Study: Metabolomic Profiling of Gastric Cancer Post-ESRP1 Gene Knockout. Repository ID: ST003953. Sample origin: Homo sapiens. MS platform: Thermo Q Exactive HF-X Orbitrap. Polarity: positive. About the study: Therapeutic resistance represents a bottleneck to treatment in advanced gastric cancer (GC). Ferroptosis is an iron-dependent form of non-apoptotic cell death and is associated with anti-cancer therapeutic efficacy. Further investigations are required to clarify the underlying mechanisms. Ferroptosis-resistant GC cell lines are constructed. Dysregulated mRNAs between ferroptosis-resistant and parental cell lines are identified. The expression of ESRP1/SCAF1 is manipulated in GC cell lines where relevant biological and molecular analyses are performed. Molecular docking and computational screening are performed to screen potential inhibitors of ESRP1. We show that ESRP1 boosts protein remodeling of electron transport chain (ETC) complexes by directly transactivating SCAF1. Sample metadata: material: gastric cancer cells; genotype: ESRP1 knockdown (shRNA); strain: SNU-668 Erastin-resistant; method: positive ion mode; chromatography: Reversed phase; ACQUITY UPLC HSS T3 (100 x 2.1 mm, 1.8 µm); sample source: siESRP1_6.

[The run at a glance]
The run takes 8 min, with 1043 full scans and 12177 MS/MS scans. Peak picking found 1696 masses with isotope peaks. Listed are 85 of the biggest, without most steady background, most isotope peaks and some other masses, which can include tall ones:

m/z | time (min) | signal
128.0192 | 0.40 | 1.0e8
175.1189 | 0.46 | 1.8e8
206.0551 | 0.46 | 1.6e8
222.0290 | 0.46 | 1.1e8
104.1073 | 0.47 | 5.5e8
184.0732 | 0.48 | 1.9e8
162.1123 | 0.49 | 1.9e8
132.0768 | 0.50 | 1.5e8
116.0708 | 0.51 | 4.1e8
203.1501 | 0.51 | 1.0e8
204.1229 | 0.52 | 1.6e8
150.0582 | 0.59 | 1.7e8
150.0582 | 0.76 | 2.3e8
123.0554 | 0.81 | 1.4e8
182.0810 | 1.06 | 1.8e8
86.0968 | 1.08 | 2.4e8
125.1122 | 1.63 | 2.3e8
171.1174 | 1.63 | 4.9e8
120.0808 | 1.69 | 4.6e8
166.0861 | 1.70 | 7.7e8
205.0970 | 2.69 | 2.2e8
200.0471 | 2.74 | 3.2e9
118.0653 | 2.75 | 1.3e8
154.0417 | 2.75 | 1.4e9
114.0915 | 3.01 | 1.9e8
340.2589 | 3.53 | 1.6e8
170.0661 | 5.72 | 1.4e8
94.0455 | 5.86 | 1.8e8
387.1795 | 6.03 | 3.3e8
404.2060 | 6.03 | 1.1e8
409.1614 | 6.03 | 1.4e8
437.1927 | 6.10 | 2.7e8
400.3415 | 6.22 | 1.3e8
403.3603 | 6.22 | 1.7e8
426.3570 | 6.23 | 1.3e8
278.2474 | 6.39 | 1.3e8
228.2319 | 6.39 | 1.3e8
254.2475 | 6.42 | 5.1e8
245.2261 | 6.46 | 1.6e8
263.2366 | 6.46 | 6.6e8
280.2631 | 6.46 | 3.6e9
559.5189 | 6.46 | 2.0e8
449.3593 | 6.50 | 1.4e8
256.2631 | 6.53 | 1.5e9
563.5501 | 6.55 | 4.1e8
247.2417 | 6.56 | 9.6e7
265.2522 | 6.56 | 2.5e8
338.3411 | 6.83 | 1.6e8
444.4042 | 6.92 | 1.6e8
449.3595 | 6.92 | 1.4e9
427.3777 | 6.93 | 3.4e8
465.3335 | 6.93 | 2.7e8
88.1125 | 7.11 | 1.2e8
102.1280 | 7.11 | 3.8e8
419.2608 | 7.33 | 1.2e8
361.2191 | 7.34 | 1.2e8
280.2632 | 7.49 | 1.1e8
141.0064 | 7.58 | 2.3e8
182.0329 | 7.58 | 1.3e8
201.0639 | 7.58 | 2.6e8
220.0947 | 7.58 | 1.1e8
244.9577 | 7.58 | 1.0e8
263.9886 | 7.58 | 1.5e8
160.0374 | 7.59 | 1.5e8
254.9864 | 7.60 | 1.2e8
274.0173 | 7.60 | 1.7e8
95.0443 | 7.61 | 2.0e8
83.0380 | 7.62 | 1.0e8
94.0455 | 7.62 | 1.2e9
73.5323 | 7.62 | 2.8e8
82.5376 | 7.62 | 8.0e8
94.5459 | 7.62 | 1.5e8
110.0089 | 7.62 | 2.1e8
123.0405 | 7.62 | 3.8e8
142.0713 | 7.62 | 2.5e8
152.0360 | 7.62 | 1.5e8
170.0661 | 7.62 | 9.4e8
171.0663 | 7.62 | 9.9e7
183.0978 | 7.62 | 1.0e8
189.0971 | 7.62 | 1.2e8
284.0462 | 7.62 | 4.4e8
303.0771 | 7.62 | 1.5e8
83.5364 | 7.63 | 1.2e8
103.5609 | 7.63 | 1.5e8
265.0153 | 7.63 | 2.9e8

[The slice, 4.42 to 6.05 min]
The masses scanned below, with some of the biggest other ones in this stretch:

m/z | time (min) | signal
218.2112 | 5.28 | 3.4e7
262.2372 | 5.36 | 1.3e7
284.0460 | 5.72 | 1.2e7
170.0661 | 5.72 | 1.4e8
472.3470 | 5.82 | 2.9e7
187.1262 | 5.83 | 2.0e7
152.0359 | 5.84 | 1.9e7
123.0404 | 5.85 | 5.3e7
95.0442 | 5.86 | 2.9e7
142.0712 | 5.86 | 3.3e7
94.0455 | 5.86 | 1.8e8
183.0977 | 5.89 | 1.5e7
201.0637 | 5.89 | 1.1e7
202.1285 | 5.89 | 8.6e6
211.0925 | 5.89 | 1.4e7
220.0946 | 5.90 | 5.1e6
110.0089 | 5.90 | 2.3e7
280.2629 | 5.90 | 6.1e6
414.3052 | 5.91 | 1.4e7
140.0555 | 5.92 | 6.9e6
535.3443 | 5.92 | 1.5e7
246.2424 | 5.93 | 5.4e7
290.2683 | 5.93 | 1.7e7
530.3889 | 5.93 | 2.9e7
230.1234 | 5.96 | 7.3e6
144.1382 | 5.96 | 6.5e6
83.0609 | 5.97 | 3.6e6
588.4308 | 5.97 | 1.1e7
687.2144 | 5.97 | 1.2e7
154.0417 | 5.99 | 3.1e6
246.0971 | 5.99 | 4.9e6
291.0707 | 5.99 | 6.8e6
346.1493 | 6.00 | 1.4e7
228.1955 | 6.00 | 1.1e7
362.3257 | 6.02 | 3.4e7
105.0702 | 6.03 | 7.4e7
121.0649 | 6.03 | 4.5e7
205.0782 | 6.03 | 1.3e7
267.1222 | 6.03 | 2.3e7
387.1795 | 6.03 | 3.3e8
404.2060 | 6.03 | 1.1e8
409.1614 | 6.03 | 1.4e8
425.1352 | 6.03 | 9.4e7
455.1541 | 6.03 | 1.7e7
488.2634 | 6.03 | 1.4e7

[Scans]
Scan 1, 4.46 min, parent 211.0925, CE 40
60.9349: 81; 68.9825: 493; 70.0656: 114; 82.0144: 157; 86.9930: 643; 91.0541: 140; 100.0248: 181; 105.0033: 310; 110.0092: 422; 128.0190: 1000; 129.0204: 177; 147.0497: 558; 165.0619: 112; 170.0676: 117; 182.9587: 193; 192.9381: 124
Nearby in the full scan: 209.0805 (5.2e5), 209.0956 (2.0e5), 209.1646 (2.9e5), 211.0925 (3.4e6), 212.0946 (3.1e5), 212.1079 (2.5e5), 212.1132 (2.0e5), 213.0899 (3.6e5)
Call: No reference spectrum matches. Formula: undetermined.

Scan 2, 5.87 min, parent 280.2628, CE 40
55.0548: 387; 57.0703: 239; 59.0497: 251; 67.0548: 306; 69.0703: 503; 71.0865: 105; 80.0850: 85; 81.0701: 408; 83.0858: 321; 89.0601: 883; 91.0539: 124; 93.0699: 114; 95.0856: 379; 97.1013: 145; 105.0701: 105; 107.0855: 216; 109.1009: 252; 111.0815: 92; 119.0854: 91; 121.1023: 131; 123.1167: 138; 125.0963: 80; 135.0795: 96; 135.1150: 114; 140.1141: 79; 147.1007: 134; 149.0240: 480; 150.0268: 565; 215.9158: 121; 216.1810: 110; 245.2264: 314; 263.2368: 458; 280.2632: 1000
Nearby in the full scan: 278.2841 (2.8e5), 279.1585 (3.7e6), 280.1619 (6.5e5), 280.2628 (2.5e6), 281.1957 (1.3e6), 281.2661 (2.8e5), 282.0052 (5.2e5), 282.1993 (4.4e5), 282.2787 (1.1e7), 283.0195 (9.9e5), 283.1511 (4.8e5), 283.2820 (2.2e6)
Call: Ion formula C18H34NO+; adduct and structure open. Confidence 0.98.
Fragment ions: 55.0548 = C4H7+; 57.0703 = C4H9+; 59.0497 = C3H7O+; 67.0548 = C5H7+; 69.0703 = C5H9+; 71.0865 = C5H11+; 81.0701 = C6H9+; 83.0858 = C6H11+; 91.0539 = C7H7+; 93.0699 = C7H9+; 95.0856 = C7H11+; 97.1013 = C7H13+; 105.0701 = C8H9+; 107.0855 = C8H11+; 109.1009 = C8H13+; 111.0815 = C7H11O+; 119.0854 = C9H11+; 121.1023 = C9H13+; 123.1167 = C9H15+; 125.0963 = C8H13O+; 245.2264 = C18H29+; 263.2368 = C18H31O+; 280.2632 = C18H34NO+ precursor

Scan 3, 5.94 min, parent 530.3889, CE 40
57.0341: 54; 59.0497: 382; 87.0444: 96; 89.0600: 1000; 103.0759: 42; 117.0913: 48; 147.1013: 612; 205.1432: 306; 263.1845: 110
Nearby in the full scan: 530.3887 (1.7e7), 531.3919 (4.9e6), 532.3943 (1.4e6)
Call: Ion C25H56NO10+, likely [M+NH4]+ of C25H52O10; structure open. Confidence 0.97.
Structure candidates for C25H52O10 [M+NH4]+, most likely first: 8% CC(CO)OCC(C)OCC(C)OCC(C)OCC(C)OCC(C)OCC(C)OCCOCCO (in silico); 3% COCC(O)COC(C)COC(C)COC(C)COC(C)COC(C)COC(C)COC(C)CO; 89% not listed
Fragment ions: 57.0341 = C3H5O+; 59.0497 = C3H7O+; 87.0444 = C4H7O2+; 89.0600 = C4H9O2+; 103.0759 = C5H11O2+; 117.0913 = C6H13O2+; 147.1013 = C7H15O3+; 205.1432 = C10H21O4+

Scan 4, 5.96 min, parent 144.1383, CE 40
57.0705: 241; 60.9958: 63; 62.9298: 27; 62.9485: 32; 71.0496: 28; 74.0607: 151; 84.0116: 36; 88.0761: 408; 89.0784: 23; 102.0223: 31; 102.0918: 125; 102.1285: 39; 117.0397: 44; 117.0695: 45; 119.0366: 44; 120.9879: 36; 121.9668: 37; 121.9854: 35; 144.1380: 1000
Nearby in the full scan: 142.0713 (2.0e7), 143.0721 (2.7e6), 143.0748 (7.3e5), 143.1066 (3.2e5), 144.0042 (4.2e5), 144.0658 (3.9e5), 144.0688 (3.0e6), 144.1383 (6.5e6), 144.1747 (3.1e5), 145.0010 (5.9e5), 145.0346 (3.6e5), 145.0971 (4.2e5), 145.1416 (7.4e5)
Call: Ion C8H18NO+, likely [M+H]+ of C8H17NO; structure open. Confidence 0.99.
Structure candidates for C8H17NO [M+H]+, most likely first: 45% Octanamide, CCCCCCCC(N)=O; 55% not listed
Fragment ions: 57.0705 = C4H9+; 71.0496 = C4H7O+; 74.0607 = C3H8NO+; 88.0761 = C4H10NO+; 102.0918 = C5H12NO+; 102.1285 = C6H16N+; 144.1380 = C8H18NO+ precursor

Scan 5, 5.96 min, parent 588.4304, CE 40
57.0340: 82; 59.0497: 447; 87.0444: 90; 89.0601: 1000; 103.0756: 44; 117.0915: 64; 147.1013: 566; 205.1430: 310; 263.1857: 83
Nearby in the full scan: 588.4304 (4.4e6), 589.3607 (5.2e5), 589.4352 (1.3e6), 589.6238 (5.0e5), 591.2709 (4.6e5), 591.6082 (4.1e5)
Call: Ion C28H62NO11+, likely [M+NH4]+ of C28H58O11; structure open. Confidence 0.92. Likely class: Organooxygen compounds.
Structure candidates for C28H58O11 [M+NH4]+, most likely first: 19% CC(CO)OCC(C)OCC(C)OCC(C)OCC(C)OCC(C)OCC(C)OCC(C)OCCOCCO (in silico); 3% CC(O)COC(C)COC(C)COC(C)COC(C)COC(C)COC(C)COC(C)COCCOCCO (in silico); 78% not listed
Fragment ions: 57.0340 = C3H5O+; 59.0497 = C3H7O+; 87.0444 = C4H7O2+; 89.0601 = C4H9O2+; 103.0756 = C5H11O2+; 117.0915 = C6H13O2+; 147.1013 = C7H15O3+; 205.1430 = C10H21O4+; 263.1857 = C13H27O5+

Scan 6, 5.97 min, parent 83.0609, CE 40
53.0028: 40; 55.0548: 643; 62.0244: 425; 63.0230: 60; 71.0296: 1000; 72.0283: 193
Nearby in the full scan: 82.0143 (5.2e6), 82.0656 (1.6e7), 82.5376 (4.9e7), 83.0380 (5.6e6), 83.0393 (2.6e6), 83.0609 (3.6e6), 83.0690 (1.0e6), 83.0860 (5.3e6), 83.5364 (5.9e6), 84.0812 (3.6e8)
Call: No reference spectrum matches. Formula: undetermined. Fragments with one fitting formula: 55.0548 C4H7+. The spectrum may be mixed.

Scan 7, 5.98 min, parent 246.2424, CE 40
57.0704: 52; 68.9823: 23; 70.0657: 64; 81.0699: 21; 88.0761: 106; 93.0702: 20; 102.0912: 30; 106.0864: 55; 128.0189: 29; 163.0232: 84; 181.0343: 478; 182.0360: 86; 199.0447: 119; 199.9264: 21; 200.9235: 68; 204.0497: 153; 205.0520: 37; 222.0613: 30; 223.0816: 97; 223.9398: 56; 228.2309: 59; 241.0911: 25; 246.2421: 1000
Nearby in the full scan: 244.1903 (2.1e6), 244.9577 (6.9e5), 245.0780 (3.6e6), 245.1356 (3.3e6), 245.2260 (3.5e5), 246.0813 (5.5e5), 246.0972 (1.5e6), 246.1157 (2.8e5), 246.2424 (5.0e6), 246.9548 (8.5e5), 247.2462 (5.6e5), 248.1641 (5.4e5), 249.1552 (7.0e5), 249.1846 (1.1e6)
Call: Ion formula C14H32NO2+; adduct and structure open.

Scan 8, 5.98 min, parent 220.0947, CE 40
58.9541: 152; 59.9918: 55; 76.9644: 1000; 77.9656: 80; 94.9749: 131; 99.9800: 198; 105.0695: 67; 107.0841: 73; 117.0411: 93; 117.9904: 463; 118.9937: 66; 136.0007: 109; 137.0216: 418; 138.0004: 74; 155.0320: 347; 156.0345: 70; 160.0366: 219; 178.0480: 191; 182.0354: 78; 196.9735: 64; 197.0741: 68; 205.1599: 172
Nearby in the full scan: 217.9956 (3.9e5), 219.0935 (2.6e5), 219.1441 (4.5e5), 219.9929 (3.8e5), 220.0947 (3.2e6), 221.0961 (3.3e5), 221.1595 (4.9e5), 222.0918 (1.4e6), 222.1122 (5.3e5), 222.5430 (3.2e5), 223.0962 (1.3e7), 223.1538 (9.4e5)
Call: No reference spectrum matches. Formula: undetermined. Losses from the precursor: C3H6 to 178.0480. Fragments with one fitting formula: 105.0695 C8H9+.

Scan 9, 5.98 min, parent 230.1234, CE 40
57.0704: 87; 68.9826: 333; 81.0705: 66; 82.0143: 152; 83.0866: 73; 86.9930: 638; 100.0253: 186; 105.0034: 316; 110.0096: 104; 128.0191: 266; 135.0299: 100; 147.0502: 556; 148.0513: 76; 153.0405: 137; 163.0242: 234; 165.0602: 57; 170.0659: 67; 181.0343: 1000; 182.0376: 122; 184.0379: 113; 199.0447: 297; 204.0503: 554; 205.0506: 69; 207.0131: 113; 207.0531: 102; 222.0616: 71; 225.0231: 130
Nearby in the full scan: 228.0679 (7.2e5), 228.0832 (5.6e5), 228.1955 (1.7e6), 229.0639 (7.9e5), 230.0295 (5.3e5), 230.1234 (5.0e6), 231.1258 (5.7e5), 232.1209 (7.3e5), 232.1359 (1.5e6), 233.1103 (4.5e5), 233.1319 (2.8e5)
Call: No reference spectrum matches. Formula: undetermined. Fragments with one fitting formula: 81.0705 C6H9+, 57.0704 C4H9+.

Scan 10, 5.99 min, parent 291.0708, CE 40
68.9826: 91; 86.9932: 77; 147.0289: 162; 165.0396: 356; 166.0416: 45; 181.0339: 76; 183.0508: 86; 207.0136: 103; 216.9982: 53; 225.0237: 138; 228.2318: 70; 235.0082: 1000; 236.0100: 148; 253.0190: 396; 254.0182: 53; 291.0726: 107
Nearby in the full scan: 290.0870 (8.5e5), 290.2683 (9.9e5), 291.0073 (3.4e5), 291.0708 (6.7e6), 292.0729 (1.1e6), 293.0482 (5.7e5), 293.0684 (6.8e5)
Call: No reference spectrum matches. Formula: undetermined. Losses from the precursor: C4H8 to 235.0082. Fragments with one fitting formula: 147.0289 C5H7O5+.

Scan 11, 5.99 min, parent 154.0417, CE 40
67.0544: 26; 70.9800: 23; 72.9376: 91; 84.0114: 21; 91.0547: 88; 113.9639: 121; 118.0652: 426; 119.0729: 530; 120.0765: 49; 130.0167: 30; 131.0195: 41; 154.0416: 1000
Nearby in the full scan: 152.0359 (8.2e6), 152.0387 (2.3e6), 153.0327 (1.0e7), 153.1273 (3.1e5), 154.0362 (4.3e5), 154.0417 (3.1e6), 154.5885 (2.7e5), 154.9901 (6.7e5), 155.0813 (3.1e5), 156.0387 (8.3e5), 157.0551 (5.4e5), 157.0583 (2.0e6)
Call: Ion formula C8H9ClN+; adduct and structure open. Possibly formed in the source. Confidence 0.97.
Fragment ions: 67.0544 = C5H7+; 91.0547 = C7H7+; 118.0652 = C8H8N+; 119.0729 = C8H9N+•; 154.0416 = C8H9ClN+ precursor

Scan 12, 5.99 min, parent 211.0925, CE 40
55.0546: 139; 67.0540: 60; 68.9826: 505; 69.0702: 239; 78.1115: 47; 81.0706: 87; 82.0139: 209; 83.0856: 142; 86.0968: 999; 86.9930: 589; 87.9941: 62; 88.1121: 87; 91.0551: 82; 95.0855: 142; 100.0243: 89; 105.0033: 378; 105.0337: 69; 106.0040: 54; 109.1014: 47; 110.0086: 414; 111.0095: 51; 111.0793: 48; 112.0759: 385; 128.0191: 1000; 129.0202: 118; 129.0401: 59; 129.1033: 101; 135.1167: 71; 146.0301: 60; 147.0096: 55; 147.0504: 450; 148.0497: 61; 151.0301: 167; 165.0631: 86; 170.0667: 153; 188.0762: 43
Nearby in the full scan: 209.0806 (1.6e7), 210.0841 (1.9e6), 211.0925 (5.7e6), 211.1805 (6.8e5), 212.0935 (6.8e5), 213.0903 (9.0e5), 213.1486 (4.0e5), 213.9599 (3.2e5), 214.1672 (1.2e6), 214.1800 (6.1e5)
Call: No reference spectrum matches. Formula: undetermined. Fragments with one fitting formula: 95.0855 C7H11+, 83.0856 C6H11+, 69.0702 C5H9+, 67.0540 C5H7+, 55.0546 C4H7+.

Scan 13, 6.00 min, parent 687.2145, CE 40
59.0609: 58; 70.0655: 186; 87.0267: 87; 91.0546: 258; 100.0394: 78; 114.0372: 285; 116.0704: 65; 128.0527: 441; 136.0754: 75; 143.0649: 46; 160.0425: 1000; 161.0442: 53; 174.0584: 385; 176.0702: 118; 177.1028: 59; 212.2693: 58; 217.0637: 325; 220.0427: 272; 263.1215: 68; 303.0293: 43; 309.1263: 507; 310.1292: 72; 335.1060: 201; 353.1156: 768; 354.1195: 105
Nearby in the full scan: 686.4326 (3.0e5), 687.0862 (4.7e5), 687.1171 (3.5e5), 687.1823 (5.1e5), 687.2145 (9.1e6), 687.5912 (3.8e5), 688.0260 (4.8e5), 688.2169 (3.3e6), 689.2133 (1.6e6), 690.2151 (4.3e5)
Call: [M+H]+ of C32H38N4O9S2; a weak lead is CC1(C)SC(C(NC(=O)Cc2ccccc2)C(=O)N2C(C(NC(=O)Cc3ccccc3)C(=O)O)SC(C)(C)C2C(=O)O)NC1C(=O)O or something close to it. Confidence 0.67.
Fragment ions: 59.0609 = C2H7N2+; 70.0655 = C4H8N+; 87.0267 = C4H7S+; 91.0546 = C7H7+; 100.0394 = C4H6NO2+; 114.0372 = C5H8NS+; 116.0704 = C5H10NO2+; 128.0527 = C6H10NS+; 136.0754 = C8H10NO+; 143.0649 = C6H11N2S+; 160.0425 = C6H10NO2S+; 174.0584 = C7H12NO2S+; 176.0702 = C10H10NO2+; 177.1028 = C10H13N2O+; 220.0427 = C11H10NO2S+; 263.1215 = C14H19N2OS+; 353.1156 = C20H21N2S2+

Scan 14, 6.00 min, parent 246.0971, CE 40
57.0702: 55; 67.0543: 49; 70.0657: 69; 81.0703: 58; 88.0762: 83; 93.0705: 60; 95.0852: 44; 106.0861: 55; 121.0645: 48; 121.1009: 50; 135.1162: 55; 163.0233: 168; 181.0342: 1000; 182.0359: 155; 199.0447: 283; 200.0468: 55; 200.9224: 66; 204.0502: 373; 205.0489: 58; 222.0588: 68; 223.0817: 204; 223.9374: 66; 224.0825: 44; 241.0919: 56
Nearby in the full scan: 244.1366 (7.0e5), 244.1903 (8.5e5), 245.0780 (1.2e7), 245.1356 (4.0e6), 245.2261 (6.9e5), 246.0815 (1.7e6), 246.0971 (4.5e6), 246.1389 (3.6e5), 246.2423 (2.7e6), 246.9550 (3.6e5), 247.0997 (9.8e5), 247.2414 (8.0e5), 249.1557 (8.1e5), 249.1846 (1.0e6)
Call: Ion formula probably C10H16NO6+. The call may need more than this one scan. Some main peaks are unassigned, so the spectrum may be mixed. The spectrum may be mixed.

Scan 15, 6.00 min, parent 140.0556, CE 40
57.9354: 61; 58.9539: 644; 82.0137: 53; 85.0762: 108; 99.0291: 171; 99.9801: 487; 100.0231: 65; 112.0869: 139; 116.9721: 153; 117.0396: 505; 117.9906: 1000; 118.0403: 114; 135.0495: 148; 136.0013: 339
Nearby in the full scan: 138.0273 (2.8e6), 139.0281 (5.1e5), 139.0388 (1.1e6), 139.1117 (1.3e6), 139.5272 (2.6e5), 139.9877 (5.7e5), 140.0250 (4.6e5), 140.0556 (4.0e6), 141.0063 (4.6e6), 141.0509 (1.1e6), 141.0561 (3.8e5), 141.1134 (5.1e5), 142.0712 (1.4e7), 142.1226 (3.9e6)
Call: Probably not a sample metabolite as such: magnesium adduct ion, MgC5H10NO2+. Confidence 0.67.

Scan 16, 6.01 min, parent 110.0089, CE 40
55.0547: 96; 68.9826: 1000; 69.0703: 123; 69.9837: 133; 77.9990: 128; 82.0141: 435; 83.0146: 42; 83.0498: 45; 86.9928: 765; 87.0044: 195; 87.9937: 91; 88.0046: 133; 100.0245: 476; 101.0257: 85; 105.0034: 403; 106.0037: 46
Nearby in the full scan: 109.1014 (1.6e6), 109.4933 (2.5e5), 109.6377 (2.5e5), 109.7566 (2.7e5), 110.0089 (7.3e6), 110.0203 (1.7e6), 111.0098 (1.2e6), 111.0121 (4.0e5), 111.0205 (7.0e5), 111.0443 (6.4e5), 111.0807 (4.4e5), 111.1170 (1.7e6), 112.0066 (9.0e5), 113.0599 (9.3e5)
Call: Probably not a sample metabolite as such: magnesium adduct ion, MgC3H4NO2+. Confidence 0.96.

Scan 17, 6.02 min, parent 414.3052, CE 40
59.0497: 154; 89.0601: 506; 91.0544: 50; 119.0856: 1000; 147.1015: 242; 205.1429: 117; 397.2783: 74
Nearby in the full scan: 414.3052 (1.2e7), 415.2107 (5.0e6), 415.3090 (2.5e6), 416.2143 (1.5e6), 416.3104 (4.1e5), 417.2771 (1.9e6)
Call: Ion C19H44NO8+, likely [M+NH4]+ of C19H40O8; structure open. Confidence 0.77.
Fragment ions: 59.0497 = C3H7O+; 89.0601 = C4H9O2+; 91.0544 = C7H7+; 119.0856 = C9H11+; 147.1015 = C7H15O3+; 205.1429 = C10H21O4+

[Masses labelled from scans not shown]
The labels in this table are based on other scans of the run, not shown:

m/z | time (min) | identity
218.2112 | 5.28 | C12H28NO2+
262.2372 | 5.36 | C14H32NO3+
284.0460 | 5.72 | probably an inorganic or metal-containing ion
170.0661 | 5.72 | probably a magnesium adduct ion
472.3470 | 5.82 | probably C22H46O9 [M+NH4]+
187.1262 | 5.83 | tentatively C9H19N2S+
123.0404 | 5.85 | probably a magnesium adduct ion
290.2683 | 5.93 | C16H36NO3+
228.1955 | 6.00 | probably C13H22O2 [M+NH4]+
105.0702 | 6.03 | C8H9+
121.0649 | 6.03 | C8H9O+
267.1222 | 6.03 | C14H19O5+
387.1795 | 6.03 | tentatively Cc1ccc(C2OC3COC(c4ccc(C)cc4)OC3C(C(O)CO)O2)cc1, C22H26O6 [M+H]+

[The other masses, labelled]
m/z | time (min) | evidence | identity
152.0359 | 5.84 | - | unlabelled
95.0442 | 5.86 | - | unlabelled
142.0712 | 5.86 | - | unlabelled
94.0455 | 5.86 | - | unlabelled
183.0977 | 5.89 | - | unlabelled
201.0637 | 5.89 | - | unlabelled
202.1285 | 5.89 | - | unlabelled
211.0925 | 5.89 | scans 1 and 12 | unlabelled
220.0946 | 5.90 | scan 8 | unlabelled
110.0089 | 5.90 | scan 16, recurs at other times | probably a magnesium adduct ion (perhaps background, or a peak's tail)
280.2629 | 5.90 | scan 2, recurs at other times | C18H34NO+ (perhaps background, or a peak's tail)
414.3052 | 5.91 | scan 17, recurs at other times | probably C19H40O8 [M+NH4]+ (perhaps background, or a peak's tail)
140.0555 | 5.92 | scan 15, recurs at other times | probably a magnesium adduct ion (perhaps background, or a peak's tail)
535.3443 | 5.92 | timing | probably [M+Na]+ of the molecule that gives 530.3889 (C25H52O10)
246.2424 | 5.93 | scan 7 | probably C14H32NO2+
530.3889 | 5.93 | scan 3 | probably C25H52O10 [M+NH4]+
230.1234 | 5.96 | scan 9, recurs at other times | unlabelled (perhaps background, or a peak's tail)
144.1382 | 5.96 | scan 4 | probably C8H17NO [M+H]+
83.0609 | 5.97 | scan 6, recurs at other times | unlabelled (perhaps background, or a peak's tail)
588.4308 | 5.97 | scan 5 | probably C28H58O11 [M+NH4]+
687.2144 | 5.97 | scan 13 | tentatively CC1(C)SC(C(NC(=O)Cc2ccccc2)C(=O)N2C(C(NC(=O)Cc3ccccc3)C(=O)O)SC(C)(C)C2C(=O)O)NC1C(=O)O or an isomer, C32H38N4O9S2 [M+H]+
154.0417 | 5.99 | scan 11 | probably C8H9ClN+
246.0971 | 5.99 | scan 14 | tentatively C10H16NO6+ (the spectrum may be mixed)
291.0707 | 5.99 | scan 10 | unlabelled
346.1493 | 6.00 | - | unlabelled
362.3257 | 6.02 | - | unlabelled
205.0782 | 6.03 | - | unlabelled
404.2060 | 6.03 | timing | probably [M+NH4]+ of the molecule that gives 387.1795 (C22H26O6)
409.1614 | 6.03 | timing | probably [M+Na]+ of the molecule that gives 387.1795 (C22H26O6)
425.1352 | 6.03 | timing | probably [M+K]+ of the molecule that gives 387.1795 (C22H26O6)
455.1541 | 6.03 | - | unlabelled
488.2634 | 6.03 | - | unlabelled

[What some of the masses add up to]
- At 5.93 min, 2 masses probably come from one molecule, C25H52O10: 530.3889 [M+NH4]+ and 535.3443 [M+Na]+.
- At 6.03 min, 4 masses probably come from one molecule, tentatively Cc1ccc(C2OC3COC(c4ccc(C)cc4)OC3C(C(O)CO)O2)cc1 (C22H26O6): 387.1795 [M+H]+, 409.1614 [M+Na]+, 404.2060 [M+NH4]+ and 425.1352 [M+K]+.